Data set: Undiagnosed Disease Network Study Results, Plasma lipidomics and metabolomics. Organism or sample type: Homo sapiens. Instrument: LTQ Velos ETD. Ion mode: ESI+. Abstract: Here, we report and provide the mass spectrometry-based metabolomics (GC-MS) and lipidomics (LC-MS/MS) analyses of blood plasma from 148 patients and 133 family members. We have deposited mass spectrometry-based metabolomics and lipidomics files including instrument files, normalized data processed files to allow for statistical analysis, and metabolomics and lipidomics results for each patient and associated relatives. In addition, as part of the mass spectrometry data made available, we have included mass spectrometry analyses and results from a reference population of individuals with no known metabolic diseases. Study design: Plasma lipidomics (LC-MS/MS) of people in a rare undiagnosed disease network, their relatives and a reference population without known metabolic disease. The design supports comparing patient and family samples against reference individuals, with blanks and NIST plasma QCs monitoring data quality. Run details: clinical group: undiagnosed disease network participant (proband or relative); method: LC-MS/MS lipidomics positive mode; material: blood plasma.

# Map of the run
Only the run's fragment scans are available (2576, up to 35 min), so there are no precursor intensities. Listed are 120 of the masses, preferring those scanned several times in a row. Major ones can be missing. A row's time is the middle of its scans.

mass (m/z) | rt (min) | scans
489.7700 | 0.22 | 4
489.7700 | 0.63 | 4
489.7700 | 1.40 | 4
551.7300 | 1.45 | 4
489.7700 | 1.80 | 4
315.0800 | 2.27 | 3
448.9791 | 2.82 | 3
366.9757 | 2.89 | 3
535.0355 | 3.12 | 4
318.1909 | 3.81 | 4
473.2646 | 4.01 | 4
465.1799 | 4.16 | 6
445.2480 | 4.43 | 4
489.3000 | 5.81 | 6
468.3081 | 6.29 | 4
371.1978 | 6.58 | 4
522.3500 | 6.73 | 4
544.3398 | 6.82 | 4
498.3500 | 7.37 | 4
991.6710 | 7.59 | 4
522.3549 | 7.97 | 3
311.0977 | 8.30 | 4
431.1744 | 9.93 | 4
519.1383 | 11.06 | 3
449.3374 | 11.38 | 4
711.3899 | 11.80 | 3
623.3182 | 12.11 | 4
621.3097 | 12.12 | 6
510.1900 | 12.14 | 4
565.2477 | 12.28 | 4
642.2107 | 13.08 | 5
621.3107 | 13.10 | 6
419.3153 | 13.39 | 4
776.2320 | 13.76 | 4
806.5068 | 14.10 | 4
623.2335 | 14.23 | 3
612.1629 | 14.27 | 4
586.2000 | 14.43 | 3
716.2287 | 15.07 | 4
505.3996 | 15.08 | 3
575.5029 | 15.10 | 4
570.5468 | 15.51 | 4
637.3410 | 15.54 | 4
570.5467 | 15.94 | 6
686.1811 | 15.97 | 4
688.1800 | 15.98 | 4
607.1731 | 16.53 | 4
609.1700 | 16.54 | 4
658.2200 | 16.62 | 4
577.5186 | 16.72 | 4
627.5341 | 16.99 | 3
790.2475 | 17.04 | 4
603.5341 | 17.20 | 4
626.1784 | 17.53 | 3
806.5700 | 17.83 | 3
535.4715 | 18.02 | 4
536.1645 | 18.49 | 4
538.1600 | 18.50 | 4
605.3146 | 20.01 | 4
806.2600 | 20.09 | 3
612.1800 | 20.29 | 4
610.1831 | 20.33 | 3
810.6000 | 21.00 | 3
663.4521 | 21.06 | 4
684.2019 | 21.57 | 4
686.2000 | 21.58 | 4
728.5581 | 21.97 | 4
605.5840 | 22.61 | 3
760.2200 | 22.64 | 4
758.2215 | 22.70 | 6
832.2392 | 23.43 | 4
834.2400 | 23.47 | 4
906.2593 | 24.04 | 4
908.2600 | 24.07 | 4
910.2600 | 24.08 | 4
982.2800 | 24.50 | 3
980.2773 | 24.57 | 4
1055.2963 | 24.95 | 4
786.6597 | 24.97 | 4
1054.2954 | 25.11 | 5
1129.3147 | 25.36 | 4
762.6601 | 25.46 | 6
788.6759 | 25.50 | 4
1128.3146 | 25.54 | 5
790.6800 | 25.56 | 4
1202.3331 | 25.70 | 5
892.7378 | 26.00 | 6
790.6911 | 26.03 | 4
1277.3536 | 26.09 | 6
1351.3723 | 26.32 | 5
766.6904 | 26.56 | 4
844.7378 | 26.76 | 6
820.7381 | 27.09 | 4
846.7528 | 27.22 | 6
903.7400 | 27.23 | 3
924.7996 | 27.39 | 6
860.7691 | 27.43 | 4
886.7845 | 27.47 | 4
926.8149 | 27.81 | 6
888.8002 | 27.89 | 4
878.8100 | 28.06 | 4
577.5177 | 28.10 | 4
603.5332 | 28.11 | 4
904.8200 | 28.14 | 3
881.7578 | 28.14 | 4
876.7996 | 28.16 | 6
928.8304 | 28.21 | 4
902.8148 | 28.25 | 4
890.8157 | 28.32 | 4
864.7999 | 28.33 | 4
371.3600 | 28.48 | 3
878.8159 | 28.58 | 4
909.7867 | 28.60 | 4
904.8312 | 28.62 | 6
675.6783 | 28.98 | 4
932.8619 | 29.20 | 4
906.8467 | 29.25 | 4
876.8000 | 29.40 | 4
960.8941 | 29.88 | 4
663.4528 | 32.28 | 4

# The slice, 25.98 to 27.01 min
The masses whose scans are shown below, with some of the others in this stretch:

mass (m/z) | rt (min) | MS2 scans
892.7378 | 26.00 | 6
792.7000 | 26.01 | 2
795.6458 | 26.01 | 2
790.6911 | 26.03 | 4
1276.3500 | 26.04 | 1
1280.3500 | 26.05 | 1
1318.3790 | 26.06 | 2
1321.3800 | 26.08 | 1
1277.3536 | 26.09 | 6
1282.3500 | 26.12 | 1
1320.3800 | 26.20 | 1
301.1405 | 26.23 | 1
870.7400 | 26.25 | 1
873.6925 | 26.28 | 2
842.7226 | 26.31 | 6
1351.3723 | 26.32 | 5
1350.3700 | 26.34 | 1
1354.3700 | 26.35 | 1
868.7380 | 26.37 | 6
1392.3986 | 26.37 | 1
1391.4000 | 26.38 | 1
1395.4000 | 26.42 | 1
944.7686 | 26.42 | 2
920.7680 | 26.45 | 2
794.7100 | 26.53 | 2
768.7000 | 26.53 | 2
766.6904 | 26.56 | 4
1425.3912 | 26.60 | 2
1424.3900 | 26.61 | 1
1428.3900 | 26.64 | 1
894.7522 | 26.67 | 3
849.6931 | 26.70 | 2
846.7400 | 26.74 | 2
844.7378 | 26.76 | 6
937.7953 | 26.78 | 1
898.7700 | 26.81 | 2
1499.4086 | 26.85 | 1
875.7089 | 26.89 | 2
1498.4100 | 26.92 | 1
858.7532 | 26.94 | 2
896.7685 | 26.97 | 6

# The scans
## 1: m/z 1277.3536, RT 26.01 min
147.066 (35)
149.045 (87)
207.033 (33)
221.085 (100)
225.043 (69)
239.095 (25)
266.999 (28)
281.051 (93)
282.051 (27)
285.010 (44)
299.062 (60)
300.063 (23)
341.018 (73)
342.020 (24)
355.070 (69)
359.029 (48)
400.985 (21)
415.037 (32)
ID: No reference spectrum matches. No formula scored well. By mass alone: 149.045 C5H9O5+, 147.066 C6H11O4+.

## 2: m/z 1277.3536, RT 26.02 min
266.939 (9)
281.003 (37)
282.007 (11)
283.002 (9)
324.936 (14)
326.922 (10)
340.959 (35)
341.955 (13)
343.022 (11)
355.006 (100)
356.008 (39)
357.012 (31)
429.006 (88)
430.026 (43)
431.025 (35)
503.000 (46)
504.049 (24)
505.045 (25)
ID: Likely siloxane background ion. A better scan would help confirm this.

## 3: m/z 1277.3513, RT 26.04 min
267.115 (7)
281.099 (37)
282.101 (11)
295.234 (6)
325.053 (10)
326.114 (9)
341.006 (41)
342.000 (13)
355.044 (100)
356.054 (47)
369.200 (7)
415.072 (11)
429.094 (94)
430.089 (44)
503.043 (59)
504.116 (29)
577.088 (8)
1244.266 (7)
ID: Likely siloxane background ion. A better scan would help confirm this.

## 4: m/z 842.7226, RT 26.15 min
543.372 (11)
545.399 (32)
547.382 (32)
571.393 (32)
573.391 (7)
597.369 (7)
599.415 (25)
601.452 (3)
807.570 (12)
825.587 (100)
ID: Ion formula probably C53H96NO6+. A better scan would help confirm this. Much of the strong signal is not assigned to this ion.

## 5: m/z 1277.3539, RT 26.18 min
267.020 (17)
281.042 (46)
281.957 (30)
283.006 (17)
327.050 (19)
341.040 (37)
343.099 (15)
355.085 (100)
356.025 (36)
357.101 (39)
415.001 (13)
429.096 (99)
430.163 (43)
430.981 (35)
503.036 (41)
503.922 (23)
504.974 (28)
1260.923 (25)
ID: Likely siloxane background ion. A better scan would help confirm this.

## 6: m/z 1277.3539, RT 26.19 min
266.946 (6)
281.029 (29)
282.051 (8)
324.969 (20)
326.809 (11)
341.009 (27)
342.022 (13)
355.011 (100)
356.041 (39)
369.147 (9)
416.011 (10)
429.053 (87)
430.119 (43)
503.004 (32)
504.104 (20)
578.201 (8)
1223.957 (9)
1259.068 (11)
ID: Likely siloxane background ion. A better scan would help confirm this.

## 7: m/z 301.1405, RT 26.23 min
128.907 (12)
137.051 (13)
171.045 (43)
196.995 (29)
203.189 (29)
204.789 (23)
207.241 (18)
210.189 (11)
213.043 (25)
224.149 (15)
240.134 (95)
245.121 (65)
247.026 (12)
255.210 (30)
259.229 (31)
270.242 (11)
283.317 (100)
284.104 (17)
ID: Ion formula probably C16H22NaO4+.

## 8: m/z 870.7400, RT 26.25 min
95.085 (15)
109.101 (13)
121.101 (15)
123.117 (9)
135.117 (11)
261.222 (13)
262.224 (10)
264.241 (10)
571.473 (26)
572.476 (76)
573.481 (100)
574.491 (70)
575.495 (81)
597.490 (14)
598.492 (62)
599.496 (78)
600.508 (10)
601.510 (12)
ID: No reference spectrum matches. No formula scored well. By mass alone: 135.117 C10H15+, 123.117 C9H15+, 121.101 C9H13+, 109.101 C8H13+, 95.085 C7H11+.

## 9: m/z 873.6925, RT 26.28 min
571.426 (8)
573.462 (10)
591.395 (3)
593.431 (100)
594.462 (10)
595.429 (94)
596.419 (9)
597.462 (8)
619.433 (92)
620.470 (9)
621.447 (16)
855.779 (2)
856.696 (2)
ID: The ion is C55H94NaO6+. A better scan would help confirm this.

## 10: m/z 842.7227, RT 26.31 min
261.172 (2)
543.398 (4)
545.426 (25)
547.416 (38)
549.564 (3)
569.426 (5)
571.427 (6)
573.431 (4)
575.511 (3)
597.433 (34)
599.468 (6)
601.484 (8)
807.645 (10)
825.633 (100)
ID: The ion is C53H96NO6+. A better scan would help confirm this. Much of the strong signal is not assigned to this ion.

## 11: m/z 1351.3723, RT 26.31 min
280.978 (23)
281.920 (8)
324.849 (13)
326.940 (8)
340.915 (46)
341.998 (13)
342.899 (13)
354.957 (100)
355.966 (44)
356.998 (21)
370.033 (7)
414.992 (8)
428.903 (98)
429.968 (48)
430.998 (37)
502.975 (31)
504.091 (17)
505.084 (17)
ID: Likely siloxane background ion. A better scan would help confirm this.

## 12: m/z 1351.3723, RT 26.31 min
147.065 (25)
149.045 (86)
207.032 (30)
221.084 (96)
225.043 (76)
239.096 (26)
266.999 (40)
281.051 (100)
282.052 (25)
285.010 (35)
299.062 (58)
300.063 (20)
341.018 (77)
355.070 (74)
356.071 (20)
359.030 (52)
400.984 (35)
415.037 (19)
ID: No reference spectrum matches. No formula scored well. By mass alone: 147.065 C6H11O4+.

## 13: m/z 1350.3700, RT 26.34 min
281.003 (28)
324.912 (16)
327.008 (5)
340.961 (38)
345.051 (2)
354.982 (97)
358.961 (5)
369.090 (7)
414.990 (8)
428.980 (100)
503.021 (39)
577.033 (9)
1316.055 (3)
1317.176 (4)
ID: Likely siloxane background ion. A better scan would help confirm this.

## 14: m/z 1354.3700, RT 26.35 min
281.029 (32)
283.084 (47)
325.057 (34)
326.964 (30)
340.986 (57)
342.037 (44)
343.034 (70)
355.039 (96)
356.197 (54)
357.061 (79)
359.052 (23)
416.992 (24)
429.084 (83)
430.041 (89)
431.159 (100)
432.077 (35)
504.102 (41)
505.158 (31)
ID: Likely siloxane background ion. A better scan would help confirm this.

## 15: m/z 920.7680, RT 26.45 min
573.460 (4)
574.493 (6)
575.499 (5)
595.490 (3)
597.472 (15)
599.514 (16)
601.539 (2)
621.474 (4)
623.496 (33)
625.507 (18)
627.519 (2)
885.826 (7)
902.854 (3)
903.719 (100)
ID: Ion formula probably C59H102NO6+. A better scan would help confirm this. Much of the strong signal is not assigned to this ion.

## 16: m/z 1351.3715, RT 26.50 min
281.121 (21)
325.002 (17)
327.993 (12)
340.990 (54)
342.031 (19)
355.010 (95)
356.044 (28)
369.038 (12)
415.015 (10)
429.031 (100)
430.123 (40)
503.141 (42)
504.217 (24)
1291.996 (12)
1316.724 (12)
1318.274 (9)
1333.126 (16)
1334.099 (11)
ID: Likely siloxane background ion. A better scan would help confirm this.

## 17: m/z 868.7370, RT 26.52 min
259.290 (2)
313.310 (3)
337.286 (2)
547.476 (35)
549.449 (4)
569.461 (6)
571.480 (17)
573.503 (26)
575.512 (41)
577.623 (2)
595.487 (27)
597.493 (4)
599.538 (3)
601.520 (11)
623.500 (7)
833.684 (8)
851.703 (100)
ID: The ion is C55H98NO6+.

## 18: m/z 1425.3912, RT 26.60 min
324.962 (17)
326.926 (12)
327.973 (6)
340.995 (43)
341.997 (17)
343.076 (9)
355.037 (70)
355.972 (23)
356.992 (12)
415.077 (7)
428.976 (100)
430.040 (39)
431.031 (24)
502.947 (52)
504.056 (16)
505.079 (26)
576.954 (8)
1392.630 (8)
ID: Likely siloxane background ion. A better scan would help confirm this.

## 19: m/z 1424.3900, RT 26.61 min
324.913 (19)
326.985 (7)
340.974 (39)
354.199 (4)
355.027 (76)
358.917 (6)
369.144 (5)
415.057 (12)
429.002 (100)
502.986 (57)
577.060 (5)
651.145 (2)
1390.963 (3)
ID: Likely siloxane background ion. A better scan would help confirm this.

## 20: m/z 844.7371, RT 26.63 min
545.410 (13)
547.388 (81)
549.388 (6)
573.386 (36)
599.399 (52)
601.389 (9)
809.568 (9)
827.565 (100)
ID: The ion is C53H98NO6+. A better scan would help confirm this. Much of the strong signal is not assigned to this ion.

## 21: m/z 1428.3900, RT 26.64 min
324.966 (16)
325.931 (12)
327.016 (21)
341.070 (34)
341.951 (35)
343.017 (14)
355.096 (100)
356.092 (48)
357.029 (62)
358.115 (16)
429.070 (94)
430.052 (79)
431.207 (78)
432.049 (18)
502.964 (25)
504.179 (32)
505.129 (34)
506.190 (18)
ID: Likely siloxane background ion. A better scan would help confirm this.

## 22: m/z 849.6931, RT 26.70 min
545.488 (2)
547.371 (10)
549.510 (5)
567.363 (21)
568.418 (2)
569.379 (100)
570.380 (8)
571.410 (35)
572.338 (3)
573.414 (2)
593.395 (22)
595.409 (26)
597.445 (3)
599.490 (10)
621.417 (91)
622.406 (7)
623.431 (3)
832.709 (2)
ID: The ion is C53H94NaO6+. A better scan would help confirm this.

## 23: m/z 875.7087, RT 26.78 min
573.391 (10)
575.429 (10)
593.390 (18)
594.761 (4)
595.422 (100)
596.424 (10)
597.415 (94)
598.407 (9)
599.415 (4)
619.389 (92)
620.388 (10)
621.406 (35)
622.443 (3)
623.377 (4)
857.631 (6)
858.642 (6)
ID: The ion is C55H96NaO6+. A better scan would help confirm this.

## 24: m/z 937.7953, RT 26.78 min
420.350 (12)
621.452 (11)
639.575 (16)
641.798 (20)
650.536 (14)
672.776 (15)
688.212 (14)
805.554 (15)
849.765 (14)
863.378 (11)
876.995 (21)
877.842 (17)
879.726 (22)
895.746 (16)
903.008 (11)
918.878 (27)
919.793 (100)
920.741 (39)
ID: Ion formula probably C59H105N2O6+. Another ion of the same compound would help confirm this.

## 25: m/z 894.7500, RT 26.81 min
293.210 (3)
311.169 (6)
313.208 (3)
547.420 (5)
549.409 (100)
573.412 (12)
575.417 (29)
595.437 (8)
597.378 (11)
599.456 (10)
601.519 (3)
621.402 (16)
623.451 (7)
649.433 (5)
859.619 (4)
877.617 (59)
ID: The ion is C57H100NO6+. A better scan would help confirm this. Much of the strong signal is not assigned to this ion.

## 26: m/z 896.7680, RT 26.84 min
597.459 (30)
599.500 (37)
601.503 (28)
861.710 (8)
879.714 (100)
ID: Level 3: TG 54:6 | C57H98O6 | [M+NH4]+. Only the total of carbons and double bonds is known.

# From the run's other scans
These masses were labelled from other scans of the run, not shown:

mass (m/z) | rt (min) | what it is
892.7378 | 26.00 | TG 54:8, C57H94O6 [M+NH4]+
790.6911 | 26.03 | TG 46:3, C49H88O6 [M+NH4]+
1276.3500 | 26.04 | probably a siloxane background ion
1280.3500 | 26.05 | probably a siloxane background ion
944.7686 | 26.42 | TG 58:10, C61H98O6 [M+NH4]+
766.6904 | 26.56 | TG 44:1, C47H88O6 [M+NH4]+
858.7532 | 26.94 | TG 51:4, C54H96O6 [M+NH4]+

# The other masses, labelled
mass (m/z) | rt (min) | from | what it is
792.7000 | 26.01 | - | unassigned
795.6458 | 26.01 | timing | probably [M+Na]+ of the molecule that gives 790.6911 (TG 46:3)
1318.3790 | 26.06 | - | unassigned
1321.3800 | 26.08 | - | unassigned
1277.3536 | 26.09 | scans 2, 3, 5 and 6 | probably a siloxane background ion
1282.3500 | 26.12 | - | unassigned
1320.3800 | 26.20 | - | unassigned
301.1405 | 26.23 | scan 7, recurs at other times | tentatively C16H22NaO4+ (perhaps background, or a peak's tail)
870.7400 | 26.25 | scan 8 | unassigned
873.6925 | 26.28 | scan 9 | probably C55H94NaO6+
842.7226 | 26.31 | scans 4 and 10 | tentatively C53H96NO6+ (the spectrum may be mixed)
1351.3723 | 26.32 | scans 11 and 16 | probably a siloxane background ion
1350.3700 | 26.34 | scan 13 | probably a siloxane background ion
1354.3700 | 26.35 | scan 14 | probably a siloxane background ion
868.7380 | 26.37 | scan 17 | probably C55H98NO6+
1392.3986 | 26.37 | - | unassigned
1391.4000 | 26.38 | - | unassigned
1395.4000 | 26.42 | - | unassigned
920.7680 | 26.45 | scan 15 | tentatively C59H102NO6+ (the spectrum may be mixed)
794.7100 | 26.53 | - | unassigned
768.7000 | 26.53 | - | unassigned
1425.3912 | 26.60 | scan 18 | probably a siloxane background ion
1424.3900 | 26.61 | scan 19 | probably a siloxane background ion
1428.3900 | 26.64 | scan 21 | probably a siloxane background ion
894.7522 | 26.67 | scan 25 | probably C57H100NO6+ (the spectrum may be mixed)
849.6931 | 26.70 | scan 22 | probably C53H94NaO6+
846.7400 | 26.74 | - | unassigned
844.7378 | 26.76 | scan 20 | probably C53H98NO6+ (the spectrum may be mixed)
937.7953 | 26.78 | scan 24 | tentatively C59H105N2O6+
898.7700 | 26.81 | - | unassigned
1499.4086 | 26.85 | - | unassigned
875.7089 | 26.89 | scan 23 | probably C55H96NaO6+
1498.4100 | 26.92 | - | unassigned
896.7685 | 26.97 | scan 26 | TG 54:6, C57H98O6 [M+NH4]+

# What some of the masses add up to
- At 26.03 min, 2 masses probably come from one molecule, TG 46:3 (C49H88O6): 790.6911 [M+NH4]+ and 795.6458 [M+Na]+.